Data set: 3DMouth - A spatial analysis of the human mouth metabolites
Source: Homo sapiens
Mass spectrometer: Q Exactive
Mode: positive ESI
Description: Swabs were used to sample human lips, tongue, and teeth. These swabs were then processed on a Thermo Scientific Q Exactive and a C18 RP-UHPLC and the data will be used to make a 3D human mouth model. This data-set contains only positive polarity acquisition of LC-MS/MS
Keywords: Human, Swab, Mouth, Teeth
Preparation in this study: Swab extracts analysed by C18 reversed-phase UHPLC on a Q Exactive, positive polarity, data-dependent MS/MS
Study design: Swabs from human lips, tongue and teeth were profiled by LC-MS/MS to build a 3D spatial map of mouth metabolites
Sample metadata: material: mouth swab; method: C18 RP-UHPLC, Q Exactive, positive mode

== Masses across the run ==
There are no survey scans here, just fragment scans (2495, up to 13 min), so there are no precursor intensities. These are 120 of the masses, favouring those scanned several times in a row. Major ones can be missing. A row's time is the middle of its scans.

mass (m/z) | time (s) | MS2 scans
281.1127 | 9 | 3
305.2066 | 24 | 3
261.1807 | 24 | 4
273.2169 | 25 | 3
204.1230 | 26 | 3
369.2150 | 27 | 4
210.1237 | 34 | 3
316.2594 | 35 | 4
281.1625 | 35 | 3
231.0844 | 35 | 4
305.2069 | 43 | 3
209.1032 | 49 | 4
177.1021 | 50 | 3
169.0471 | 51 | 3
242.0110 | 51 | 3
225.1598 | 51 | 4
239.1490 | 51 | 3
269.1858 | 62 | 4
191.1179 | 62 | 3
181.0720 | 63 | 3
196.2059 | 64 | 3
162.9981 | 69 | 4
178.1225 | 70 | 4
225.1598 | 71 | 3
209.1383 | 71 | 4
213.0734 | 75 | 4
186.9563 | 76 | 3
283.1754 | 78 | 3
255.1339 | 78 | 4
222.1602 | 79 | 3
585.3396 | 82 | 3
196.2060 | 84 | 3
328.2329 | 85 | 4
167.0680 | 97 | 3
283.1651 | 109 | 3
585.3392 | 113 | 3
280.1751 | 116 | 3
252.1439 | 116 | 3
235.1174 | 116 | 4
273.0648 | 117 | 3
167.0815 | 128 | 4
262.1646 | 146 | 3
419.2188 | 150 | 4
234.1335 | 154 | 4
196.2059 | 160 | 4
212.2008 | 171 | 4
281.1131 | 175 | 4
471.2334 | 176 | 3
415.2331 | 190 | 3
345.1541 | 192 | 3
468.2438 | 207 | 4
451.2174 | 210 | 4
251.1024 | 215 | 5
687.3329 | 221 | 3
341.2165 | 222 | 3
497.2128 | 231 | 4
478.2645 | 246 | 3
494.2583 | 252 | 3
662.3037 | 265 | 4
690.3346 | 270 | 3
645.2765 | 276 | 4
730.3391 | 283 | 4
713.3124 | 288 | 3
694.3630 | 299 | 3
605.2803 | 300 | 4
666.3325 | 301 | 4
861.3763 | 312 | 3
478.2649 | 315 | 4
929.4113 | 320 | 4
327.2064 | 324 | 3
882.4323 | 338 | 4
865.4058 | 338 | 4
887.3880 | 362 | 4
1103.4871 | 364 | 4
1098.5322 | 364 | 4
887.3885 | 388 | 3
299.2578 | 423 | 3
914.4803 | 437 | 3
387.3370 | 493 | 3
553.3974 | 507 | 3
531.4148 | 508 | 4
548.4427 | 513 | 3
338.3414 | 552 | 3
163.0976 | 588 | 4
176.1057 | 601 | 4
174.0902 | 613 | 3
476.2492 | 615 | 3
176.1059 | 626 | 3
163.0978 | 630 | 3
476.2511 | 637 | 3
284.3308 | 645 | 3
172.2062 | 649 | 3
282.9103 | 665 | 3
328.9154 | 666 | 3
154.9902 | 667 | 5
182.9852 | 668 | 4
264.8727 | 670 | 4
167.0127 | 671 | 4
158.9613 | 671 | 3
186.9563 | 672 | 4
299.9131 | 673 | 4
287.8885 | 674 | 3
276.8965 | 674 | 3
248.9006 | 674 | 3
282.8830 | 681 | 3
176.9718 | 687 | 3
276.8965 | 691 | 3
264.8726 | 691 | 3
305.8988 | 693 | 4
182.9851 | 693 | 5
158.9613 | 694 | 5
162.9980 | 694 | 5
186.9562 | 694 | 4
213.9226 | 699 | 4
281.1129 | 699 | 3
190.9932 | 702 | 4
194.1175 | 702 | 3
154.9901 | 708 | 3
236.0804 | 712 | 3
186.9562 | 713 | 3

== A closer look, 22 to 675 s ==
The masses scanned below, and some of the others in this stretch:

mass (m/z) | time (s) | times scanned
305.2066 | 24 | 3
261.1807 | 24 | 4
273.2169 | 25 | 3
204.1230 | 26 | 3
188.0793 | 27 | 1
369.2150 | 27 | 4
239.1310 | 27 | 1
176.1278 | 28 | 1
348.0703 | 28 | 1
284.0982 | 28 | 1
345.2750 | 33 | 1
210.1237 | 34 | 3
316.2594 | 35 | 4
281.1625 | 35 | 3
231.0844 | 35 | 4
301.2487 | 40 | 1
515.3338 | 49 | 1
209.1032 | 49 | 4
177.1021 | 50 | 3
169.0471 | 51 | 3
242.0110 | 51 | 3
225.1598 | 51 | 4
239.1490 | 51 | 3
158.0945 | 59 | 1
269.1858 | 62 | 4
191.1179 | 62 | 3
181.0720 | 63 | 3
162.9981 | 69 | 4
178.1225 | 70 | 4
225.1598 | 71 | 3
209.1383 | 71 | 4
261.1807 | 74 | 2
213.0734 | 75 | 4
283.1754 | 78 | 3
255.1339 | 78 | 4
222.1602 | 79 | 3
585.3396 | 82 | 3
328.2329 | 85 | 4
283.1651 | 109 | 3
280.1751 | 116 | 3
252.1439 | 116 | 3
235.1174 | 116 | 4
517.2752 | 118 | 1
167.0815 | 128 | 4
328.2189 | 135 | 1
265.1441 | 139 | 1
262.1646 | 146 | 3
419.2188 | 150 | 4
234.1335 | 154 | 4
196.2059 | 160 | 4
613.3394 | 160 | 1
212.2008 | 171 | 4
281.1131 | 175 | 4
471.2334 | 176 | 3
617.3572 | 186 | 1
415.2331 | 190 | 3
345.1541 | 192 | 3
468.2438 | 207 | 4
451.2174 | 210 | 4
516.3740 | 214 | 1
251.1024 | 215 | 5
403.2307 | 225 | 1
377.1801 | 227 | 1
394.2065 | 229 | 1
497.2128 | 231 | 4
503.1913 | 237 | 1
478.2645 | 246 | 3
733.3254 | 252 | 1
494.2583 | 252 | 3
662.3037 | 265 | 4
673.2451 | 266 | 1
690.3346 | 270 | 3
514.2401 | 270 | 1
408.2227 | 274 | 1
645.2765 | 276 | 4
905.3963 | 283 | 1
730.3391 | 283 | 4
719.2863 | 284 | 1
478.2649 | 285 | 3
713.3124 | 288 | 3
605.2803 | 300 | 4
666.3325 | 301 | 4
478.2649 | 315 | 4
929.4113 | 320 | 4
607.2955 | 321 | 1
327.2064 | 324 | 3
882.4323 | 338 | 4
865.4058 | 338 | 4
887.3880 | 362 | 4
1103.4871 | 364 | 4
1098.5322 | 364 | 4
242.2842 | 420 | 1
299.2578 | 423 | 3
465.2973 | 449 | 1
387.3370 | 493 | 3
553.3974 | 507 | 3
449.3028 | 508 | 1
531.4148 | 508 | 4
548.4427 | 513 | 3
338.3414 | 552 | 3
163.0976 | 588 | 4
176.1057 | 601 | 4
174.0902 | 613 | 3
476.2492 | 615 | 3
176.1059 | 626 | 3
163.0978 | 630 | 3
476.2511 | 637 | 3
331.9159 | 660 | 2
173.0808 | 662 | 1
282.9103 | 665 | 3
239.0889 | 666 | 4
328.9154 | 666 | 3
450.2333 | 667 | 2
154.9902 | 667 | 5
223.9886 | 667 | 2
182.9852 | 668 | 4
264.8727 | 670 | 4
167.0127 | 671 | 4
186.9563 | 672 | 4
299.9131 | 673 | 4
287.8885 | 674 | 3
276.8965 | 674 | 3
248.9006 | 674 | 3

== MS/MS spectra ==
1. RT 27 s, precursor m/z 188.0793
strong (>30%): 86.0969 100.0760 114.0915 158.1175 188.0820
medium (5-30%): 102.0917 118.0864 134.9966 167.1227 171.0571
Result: Ion formula C8H11N3NaO+; adduct and structure open. Another ion of the same compound would help confirm this. Much of the strong signal is not assigned to this ion.

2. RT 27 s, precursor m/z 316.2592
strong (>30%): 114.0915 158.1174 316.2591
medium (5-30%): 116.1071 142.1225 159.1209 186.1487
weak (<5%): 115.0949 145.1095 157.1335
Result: Ranked ion formulas (unconfirmed): C16H34N3O3+, score 0.61. The first would be C16H33N3O3 as [M+H]+. If C16H34N3O3+: assigned ions: 186.1487 C10H20NO2+, 158.1174 C8H16NO2+, 157.1335 C8H17N2O+, 142.1225 C8H16NO+, 116.1071 C6H14NO+, 114.0915 C6H12NO+. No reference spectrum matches.

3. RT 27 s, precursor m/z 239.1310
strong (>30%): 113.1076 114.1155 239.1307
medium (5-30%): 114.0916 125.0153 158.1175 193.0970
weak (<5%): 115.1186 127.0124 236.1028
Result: By mass alone: 113.1076 C6H13N2+. Ranked ion formulas (unconfirmed): C13H20ClN2+, score 0.11. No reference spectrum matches.

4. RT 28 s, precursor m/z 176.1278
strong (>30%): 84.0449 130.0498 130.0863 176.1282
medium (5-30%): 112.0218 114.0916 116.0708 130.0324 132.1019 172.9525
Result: Ion C8H18NO3+, likely [M+H]+ of C8H17NO3; structure open. Confidence 0.81.
Peak formulas, by exact mass: 84.0449: C4H6NO+ | 114.0916: C6H12NO+ (loss of C2H6O2) | 116.0708: C5H10NO2+ (loss of C3H8O) | 130.0863: C6H12NO2+ (loss of C2H6O) | 132.1019: C6H14NO2+ (loss of C2H4O) | 176.1282: C8H18NO3+ precursor

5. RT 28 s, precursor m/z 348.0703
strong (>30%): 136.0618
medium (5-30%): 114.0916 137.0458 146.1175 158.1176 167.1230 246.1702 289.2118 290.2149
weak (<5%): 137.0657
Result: Tentatively adenosine 5'-monophosphate, Nc1ncnc2c1ncn2C1OC(COP(=O)(O)O)C(O)C1O or a related isomer (C10H14N5O7P, [M+H]+). Confidence 0.63.
Peak formulas, by exact mass: 114.0916: C6H12NO+

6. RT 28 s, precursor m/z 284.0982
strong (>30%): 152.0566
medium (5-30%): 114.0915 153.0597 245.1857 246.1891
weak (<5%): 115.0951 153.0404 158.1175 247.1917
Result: Ion C10H14N5O5+, likely [M+H]+ of C10H13N5O5; structure open. Confidence 0.75.
Peak formulas, by exact mass: 114.0915: C6H12NO+ | 152.0566: C5H6N5O+

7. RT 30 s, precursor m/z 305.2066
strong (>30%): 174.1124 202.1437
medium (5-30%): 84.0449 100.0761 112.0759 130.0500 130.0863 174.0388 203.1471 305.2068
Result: By mass alone: 130.0500 C5H8NO3+, 84.0449 C4H6NO+. Ranked ion formulas (unconfirmed): C14H29N2O5+, score 0.30. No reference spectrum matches.

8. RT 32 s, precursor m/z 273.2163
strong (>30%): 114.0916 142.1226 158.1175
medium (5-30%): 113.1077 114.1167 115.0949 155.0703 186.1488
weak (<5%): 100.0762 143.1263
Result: By mass alone: 113.1077 C6H13N2+. Ranked ion formulas (unconfirmed): C14H29N2O3+, score 0.31. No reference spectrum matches.

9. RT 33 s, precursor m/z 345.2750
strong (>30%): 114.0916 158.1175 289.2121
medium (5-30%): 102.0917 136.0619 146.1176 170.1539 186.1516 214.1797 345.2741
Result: Losses from the precursor: C4H8 to 289.2121. Ranked ion formulas (unconfirmed): C18H37N2O4+, score 0.51. The first would be C18H36N2O4 as [M+H]+. If C18H37N2O4+: assigned ions: 289.2121 C14H29N2O4+, 214.1797 C12H24NO2+, 170.1539 C10H20NO+, 158.1175 C8H16NO2+, 146.1176 C7H16NO2+, 136.0619 C4H10NO4+, 114.0916 C6H12NO+, 102.0917 C5H12NO+. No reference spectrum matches.

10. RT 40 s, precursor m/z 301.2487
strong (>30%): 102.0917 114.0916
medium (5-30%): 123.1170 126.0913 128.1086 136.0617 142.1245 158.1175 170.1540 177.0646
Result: By mass alone: 123.1170 C9H15+. Ranked ion formulas (unconfirmed): C16H33N2O3+, score 0.48. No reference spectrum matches.

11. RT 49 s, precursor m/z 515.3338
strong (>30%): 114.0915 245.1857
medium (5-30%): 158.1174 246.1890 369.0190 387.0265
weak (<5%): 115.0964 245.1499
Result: Ranked ion formulas (unconfirmed): C26H47N2O8+, score 0.14. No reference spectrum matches.

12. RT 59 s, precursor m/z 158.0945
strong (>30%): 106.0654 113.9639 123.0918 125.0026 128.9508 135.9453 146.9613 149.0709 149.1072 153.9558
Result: By mass alone: 106.0654 C7H8N+. Formula: undetermined. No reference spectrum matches.

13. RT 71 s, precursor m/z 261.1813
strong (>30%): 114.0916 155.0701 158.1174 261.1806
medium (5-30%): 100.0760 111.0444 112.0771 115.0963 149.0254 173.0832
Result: Ion formula C12H25N2O4+; adduct and structure open. A better scan would help confirm this. Confidence 0.94.
Peak formulas, by exact mass: 100.0760: C5H10NO+ | 111.0444: C6H7O2+ | 112.0771: C6H10NO+ | 114.0916: C6H12NO+ | 158.1174: C8H16NO2+ | 261.1806: C12H25N2O4+ precursor

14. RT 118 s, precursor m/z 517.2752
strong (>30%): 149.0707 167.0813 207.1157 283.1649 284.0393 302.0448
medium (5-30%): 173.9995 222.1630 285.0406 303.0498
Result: Formula: undetermined. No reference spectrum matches.

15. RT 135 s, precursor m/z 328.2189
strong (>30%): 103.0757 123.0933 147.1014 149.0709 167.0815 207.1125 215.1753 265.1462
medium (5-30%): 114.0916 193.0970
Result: Formula: undetermined. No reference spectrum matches.

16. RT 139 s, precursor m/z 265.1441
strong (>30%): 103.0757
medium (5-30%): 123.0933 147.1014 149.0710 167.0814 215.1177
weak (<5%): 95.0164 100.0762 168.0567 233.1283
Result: Ion formula C15H21O4+; adduct and structure open. Confidence 0.92.
Peak formulas, by exact mass: 103.0757: C5H11O2+ | 147.1014: C7H15O3+

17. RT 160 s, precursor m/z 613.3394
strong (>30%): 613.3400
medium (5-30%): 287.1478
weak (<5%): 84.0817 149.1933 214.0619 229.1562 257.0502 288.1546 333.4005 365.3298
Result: [M+Na]+ of C26H54O14: HO-PEG13-OH, OCCOCCOCCOCCOCCOCCOCCOCCOCCOCCOCCOCCOCCO. Another ion of the same compound would help confirm this. Confidence 0.91.
Peak formulas, by exact mass: 257.0502: C7H13O10+ | 613.3400: C26H54NaO14+ precursor

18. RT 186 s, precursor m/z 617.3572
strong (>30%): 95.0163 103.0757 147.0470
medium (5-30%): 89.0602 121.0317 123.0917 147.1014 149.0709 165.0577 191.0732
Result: By mass alone: 123.0917 C7H11N2+, 89.0602 C4H9O2+. Formula: undetermined. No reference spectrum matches.

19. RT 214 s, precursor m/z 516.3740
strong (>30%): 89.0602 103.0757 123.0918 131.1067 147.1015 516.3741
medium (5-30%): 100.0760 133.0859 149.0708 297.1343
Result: Ion formula C24H54NO10+; adduct and structure open. Confidence 0.91.
Peak formulas, by exact mass: 89.0602: C4H9O2+ | 103.0757: C5H11O2+ | 131.1067: C7H15O2+ | 133.0859: C6H13O3+ | 147.1015: C7H15O3+ | 516.3741: C24H54NO10+ precursor

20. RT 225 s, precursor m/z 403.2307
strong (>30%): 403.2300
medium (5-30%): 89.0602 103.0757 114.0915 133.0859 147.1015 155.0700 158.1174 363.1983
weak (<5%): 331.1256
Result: Ion formula probably C18H36NaO8+. Confidence 0.53.
Peak formulas, by exact mass: 89.0602: C4H9O2+ | 103.0757: C5H11O2+ | 133.0859: C6H13O3+ | 147.1015: C7H15O3+ | 363.1983: C15H32NaO8+ (loss of C3H4) | 403.2300: C18H36NaO8+ precursor

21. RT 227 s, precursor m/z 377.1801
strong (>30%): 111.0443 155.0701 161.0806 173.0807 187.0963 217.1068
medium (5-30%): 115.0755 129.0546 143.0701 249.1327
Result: Ion C17H29O9+, likely [M+H]+ of C17H28O9; structure open. Confidence 0.93. Likely class: Carboxylic acids and derivatives.
Peak formulas, by exact mass: 111.0443: C6H7O2+ | 115.0755: C6H11O2+ | 129.0546: C6H9O3+ | 143.0701: C7H11O3+ | 161.0806: C7H13O4+ | 173.0807: C8H13O4+ | 187.0963: C9H15O4+ | 217.1068: C10H17O5+ | 249.1327: C11H21O6+

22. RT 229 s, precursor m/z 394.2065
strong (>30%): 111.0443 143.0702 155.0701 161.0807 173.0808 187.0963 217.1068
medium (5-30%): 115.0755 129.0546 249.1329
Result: Comes out with scan 21, and the two masses fit one molecule, C17H28O9, as [M+H]+ there and [M+NH4]+ here. That would make the ion C17H32NO9+.
Possible structures for C17H28O9 [M+NH4]+ (probability): COC(=O)CCCCC(=O)OCCOCCOC(=O)CCCCC(=O)O (in silico): 0.14 | other: 0.86
Peak formulas, by exact mass: 111.0443: C6H7O2+ | 115.0755: C6H11O2+ | 129.0546: C6H9O3+ | 143.0702: C7H11O3+ | 161.0807: C7H13O4+ | 173.0808: C8H13O4+ | 187.0963: C9H15O4+ | 217.1068: C10H17O5+ | 249.1329: C11H21O6+

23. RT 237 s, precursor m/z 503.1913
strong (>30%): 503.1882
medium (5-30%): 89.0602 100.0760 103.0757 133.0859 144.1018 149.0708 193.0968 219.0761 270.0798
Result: By mass alone: 89.0602 C4H9O2+. Possible markers: 89.0602 (polyethylene glycol unit). Formula: undetermined. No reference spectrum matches.

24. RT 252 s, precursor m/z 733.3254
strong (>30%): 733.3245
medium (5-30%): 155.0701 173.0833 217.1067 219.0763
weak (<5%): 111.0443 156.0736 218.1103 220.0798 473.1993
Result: Ion C37H43F2N8O6+; neutral C37H42F2N8O6, RDBE 20; structure open.
Peak formulas, by exact mass: 111.0443: C6H7O2+ | 733.3245: C37H43F2N8O6+ precursor

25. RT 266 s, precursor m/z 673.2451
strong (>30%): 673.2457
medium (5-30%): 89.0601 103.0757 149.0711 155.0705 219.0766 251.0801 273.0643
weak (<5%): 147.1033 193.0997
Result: Ion formula probably C29H46KO15+. Another ion of the same compound would help confirm this.

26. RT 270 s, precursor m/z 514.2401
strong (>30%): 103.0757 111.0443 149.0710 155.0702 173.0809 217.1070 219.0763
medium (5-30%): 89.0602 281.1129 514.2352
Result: Ion formula probably C23H36N3O10+. Confidence 0.53.
Peak formulas, by exact mass: 89.0602: C4H9O2+ | 103.0757: C5H11O2+ | 111.0443: C6H7O2+ | 149.0710: C8H9N2O+ | 173.0809: C8H13O4+ | 217.1070: C10H17O5+ | 219.0763: C11H11N2O3+ | 281.1129: C13H17N2O5+ | 514.2352: C23H36N3O10+ precursor

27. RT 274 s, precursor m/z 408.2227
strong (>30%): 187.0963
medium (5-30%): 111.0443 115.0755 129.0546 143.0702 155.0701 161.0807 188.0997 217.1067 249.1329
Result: Ion C18H34NO9+, likely [M+NH4]+ of C18H30O9; structure open. Confidence 0.99. Likely class: Carboxylic acids and derivatives.
Possible structures for C18H30O9 [M+NH4]+ (probability): COC(=O)CCCCC(=O)OCCOCCOC(=O)CCCCC(=O)OC (in silico): 0.16 | CCCC(C(=O)OC)C(=O)OCCOCCOC(=O)C(CCC)C(=O)OC: 0.05 | COC(=O)C(C(=O)OCCOCCOC(=O)C(C(=O)OC)C(C)C)C(C)C: 0.05 | other: 0.74
Peak formulas, by exact mass: 111.0443: C6H7O2+ | 115.0755: C6H11O2+ | 129.0546: C6H9O3+ | 143.0702: C7H11O3+ | 161.0807: C7H13O4+ | 187.0963: C9H15O4+ | 217.1067: C10H17O5+ | 249.1329: C11H21O6+

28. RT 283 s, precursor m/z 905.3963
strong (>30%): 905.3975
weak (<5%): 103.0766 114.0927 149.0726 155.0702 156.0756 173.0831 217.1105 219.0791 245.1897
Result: Ion C40H66NaO21+, likely [M+Na]+ of C40H66O21; structure open. Another ion of the same compound would help confirm this. Confidence 0.79.
Peak formulas, by exact mass: 103.0766: C5H11O2+ | 219.0791: C14H12NaO+ | 905.3975: C40H66NaO21+ precursor

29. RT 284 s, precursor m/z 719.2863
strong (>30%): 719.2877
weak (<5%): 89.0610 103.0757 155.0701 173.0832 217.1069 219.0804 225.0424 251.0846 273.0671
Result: By mass alone: 89.0610 C4H9O2+. Possible markers: 89.0610 (polyethylene glycol unit). Formula: undetermined. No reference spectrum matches.

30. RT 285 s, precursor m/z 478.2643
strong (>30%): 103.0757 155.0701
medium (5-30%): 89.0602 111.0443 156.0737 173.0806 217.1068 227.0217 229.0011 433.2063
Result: Ion C22H40NO10+, likely [M+NH4]+ of C22H36O10; structure open. A better scan would help confirm this. Confidence 0.80.
Peak formulas, by exact mass: 89.0602: C4H9O2+ | 103.0757: C5H11O2+ | 111.0443: C6H7O2+ | 173.0806: C8H13O4+ | 217.1068: C10H17O5+ | 433.2063: C20H33O10+ (loss of C2H7N)

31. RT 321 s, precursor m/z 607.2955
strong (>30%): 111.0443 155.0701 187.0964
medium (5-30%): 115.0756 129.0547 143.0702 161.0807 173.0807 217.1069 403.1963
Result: Ion C28H47O14+, likely [M+H]+ of C28H46O14; structure open. Confidence 0.94. Likely class: Carboxylic acids and derivatives.
Possible structures for C28H46O14 [M+H]+ (probability): COC(=O)CCCCC(=O)OCCOCCOC(=O)CCCCC(=O)OCCOCCOC(=O)CCCCC(=O)OC (in silico): 0.12 | other: 0.88
Peak formulas, by exact mass: 111.0443: C6H7O2+ | 115.0756: C6H11O2+ | 129.0547: C6H9O3+ | 143.0702: C7H11O3+ | 161.0807: C7H13O4+ | 173.0807: C8H13O4+ | 187.0964: C9H15O4+ | 217.1069: C10H17O5+ | 403.1963: C19H31O9+

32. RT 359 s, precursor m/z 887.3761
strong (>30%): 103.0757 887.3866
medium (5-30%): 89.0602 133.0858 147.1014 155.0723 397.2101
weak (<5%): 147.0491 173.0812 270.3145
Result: By mass alone: 89.0602 C4H9O2+. Possible markers: 89.0602 (polyethylene glycol unit). Formula: undetermined. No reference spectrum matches.

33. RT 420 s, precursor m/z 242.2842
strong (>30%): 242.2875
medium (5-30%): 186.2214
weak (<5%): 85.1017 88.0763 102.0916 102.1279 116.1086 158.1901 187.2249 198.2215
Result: Losses from the precursor: C4H8 to 186.2214. Ranked ion formulas (unconfirmed): C16H36N+, score 0.80. If C16H36N+: assigned ions: 198.2215 C13H28N+, 186.2214 C12H28N+, 158.1901 C10H24N+, 102.1279 C6H16N+, 85.1017 C6H13+. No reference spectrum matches.

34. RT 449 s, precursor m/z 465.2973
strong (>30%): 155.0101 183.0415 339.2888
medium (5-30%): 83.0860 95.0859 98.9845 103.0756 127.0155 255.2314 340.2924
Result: Tentatively CCCCCCCCC=CCCCCCCCC(=O)OCC(O)COP(=O)(O)OCC or a related isomer (C23H45O7P, [M+H]+). Confidence 0.50.
Peak formulas, by exact mass: 83.0860: C6H11+ | 95.0859: C7H11+ | 98.9845: H4O4P+ | 103.0756: C5H11O2+ | 127.0155: C2H8O4P+ | 155.0101: C3H8O5P+ | 183.0415: C5H12O5P+ | 255.2314: C16H31O2+ | 339.2888: C21H39O3+

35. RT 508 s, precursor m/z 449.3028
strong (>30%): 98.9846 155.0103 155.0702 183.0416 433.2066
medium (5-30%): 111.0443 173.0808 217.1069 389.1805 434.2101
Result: Ion formula probably C23H46O6P+. Confidence 0.60.
Peak formulas, by exact mass: 98.9846: H4O4P+ | 111.0443: C6H7O2+ | 155.0103: C3H8O5P+ | 183.0416: C5H12O5P+

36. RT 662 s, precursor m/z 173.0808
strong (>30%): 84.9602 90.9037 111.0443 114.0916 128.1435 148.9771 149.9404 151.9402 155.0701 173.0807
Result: Ion formula probably C8H13O4+. Possibly formed in the source. Much of the strong signal is not assigned to this ion.

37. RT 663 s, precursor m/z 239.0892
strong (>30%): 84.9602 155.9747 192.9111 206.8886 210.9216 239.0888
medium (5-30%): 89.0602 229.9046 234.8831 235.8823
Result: Ion formula C10H16NaO5+; adduct and structure open. Another ion of the same compound would help confirm this. Much of the strong signal is not assigned to this ion.

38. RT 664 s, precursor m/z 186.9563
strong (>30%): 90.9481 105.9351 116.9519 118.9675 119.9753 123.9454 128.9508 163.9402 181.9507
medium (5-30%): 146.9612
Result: Likely inorganic or metal-containing ion. Confidence 0.80.

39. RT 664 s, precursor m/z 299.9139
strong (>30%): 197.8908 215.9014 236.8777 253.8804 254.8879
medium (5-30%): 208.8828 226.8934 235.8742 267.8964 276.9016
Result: Likely inorganic or metal-containing ion. Confidence 0.80.

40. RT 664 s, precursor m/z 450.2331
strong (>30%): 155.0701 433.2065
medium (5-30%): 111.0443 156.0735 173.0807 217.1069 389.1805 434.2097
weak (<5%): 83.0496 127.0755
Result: Likely 1,4,7,14,17,20-hexaoxacyclohexacosane-8,13,21,26-tetrone, O=C1CCCCC(=O)OCCOCCOC(=O)CCCCC(=O)OCCOCCO1 (C20H32O10, [M+NH4]+). Confidence 0.74.
Possible structures for C20H32O10 [M+NH4]+ (probability): 1,4,7,14,17,20-hexaoxacyclohexacosane-8,13,21,26-tetrone, O=C1CCCCC(=O)OCCOCCOC(=O)CCCCC(=O)OCCOCCO1: 0.74 | other: 0.26
Peak formulas, by exact mass: 83.0496: C5H7O+ | 111.0443: C6H7O2+ | 173.0807: C8H13O4+ | 217.1069: C10H17O5+ | 389.1805: C18H29O9+ (loss of C2H7NO) | 433.2065: C20H33O10+ (loss of NH3)

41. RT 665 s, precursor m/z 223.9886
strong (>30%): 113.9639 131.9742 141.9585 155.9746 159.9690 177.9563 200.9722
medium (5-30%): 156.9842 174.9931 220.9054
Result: Likely inorganic or metal-containing ion. Confidence 0.80.

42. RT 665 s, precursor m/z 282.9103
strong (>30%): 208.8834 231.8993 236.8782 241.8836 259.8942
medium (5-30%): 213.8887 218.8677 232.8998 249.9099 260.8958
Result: Likely inorganic or metal-containing ion. Confidence 0.80.

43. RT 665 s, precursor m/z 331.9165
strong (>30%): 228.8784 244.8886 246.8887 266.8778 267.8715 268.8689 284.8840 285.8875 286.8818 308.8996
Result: Likely inorganic or metal-containing ion. Confidence 0.80.

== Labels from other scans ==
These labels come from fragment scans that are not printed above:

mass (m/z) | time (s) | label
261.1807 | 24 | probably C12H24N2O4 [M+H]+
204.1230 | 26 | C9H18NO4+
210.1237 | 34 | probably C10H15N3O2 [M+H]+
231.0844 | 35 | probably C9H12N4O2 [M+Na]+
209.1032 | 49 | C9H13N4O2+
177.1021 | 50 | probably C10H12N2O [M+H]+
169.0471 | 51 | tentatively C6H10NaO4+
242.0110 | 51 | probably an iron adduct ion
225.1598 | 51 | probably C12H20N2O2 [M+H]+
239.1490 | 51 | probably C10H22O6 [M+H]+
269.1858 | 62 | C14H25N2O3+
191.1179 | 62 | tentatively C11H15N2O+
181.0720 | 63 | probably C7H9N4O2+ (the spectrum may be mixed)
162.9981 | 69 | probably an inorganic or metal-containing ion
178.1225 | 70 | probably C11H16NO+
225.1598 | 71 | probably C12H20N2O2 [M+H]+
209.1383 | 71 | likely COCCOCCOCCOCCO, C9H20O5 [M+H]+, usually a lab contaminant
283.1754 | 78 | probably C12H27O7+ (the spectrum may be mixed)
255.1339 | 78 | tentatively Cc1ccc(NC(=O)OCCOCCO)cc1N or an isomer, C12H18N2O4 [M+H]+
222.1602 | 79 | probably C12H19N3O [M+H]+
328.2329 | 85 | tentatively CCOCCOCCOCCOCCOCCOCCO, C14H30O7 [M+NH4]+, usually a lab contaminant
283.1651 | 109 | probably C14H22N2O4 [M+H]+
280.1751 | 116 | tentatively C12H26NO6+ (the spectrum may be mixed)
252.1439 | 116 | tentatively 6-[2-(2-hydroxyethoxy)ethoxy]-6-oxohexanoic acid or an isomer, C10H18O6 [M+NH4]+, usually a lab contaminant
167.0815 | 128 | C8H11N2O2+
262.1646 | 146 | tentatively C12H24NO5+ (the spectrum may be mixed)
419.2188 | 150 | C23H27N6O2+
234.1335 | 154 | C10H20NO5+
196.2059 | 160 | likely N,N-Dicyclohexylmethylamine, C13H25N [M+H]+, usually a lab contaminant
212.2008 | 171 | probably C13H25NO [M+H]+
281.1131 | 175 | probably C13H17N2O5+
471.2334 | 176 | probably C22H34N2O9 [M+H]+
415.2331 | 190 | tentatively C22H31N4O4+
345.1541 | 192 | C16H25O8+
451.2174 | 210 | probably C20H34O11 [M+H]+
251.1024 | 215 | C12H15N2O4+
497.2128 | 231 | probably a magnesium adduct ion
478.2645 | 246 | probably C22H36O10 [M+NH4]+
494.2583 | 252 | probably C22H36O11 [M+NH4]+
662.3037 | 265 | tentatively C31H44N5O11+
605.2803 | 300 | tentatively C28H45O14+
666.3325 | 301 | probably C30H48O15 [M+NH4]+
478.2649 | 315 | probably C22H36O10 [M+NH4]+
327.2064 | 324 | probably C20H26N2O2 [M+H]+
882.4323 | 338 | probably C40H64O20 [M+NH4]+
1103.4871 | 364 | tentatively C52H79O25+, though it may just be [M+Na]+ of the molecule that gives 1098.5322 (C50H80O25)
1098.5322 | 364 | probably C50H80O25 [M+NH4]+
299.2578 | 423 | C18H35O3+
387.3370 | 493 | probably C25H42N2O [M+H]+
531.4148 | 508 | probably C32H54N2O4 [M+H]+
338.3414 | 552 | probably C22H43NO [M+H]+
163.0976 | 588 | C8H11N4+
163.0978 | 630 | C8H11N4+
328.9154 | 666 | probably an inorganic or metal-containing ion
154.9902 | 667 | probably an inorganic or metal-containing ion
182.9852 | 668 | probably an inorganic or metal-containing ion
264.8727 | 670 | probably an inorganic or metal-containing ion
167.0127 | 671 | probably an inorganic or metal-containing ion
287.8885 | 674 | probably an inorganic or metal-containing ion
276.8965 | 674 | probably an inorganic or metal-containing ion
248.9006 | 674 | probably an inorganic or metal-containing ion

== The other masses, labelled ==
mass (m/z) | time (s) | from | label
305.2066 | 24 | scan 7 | unknown
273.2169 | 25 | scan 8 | unknown
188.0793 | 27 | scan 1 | probably C8H11N3NaO+ (the spectrum may be mixed)
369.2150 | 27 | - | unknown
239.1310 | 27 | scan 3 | unknown
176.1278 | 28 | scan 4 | probably C8H17NO3 [M+H]+
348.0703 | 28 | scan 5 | tentatively adenosine 5'-monophosphate or an isomer, C10H14N5O7P [M+H]+
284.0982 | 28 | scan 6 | probably C10H13N5O5 [M+H]+
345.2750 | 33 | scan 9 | unknown
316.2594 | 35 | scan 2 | unknown
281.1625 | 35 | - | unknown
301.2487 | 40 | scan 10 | unknown
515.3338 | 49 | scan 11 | unknown
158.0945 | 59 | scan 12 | unknown
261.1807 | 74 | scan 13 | probably C12H25N2O4+
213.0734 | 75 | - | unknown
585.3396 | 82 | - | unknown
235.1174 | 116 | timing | probably [M+H]+ of the molecule that gives 252.1439 (C10H18O6), usually a lab contaminant
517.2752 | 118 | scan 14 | unknown
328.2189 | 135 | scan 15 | unknown
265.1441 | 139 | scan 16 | C15H21O4+
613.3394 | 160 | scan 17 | likely HO-PEG13-OH, C26H54O14 [M+Na]+, usually a lab contaminant
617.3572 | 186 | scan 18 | unknown
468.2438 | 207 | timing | probably [M+NH4]+ of the molecule that gives 451.2174 (C20H34O11)
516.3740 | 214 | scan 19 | C24H54NO10+, in a PEG-type series, so probably a contaminant
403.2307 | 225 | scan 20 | tentatively C18H36NaO8+
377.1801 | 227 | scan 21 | probably C17H28O9 [M+H]+
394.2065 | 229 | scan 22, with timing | probably [M+NH4]+ of the molecule that gives 377.1801 (C17H28O9)
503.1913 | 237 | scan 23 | unknown
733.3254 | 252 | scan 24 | C37H43F2N8O6+
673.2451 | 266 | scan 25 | tentatively C29H46KO15+
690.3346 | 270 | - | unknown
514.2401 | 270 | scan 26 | tentatively C23H36N3O10+
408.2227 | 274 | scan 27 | probably C18H30O9 [M+NH4]+
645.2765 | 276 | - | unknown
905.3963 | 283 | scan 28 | probably C40H66O21 [M+Na]+
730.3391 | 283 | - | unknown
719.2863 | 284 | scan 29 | unknown
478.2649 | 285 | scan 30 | probably C22H36O10 [M+NH4]+
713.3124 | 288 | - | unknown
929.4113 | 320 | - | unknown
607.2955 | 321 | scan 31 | probably C28H46O14 [M+H]+
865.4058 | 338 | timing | probably [M+H]+ of the molecule that gives 882.4323 (C40H64O20)
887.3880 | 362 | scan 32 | unknown
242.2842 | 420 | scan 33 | unknown
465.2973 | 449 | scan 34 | tentatively CCCCCCCCC=CCCCCCCCC(=O)OCC(O)COP(=O)(O)OCC or an isomer, C23H45O7P [M+H]+
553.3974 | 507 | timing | probably [M+Na]+ of the molecule that gives 531.4148 (C32H54N2O4)
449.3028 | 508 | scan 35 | tentatively C23H46O6P+
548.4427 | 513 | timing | probably [M+NH4]+ of the molecule that gives 531.4148 (C32H54N2O4)
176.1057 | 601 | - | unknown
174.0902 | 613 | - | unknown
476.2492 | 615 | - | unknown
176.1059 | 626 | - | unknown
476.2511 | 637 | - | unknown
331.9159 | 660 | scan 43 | probably an inorganic or metal-containing ion
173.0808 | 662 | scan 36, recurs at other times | tentatively C8H13O4+ (the spectrum may be mixed) (perhaps background, or a peak's tail)
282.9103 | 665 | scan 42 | probably an inorganic or metal-containing ion
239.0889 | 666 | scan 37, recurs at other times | probably C10H16NaO5+ (the spectrum may be mixed) (perhaps background, or a peak's tail)
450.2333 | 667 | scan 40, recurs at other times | likely 1,4,7,14,17,20-hexaoxacyclohexacosane-8,13,21,26-tetrone, C20H32O10 [M+NH4]+, usually a lab contaminant (perhaps background, or a peak's tail)
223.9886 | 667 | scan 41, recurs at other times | probably an inorganic or metal-containing ion (perhaps background, or a peak's tail)
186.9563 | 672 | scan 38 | probably an inorganic or metal-containing ion
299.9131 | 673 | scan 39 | probably an inorganic or metal-containing ion

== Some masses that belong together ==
- At 116 s, 2 masses probably come from one molecule, tentatively 6-[2-(2-hydroxyethoxy)ethoxy]-6-oxohexanoic acid or an isomer (C10H18O6), usually a lab contaminant: 252.1439 [M+NH4]+ and 235.1174 [M+H]+.
- At 210 s, 2 masses probably come from one molecule, C20H34O11: 451.2174 [M+H]+ and 468.2438 [M+NH4]+.
- At 227 s, 2 masses probably come from one molecule, C17H28O9: 377.1801 [M+H]+ and 394.2065 [M+NH4]+.
- At 338 s, 2 masses probably come from one molecule, C40H64O20: 882.4323 [M+NH4]+ and 865.4058 [M+H]+.
- At 508 s, 3 masses probably come from one molecule, C32H54N2O4: 531.4148 [M+H]+, 553.3974 [M+Na]+ and 548.4427 [M+NH4]+.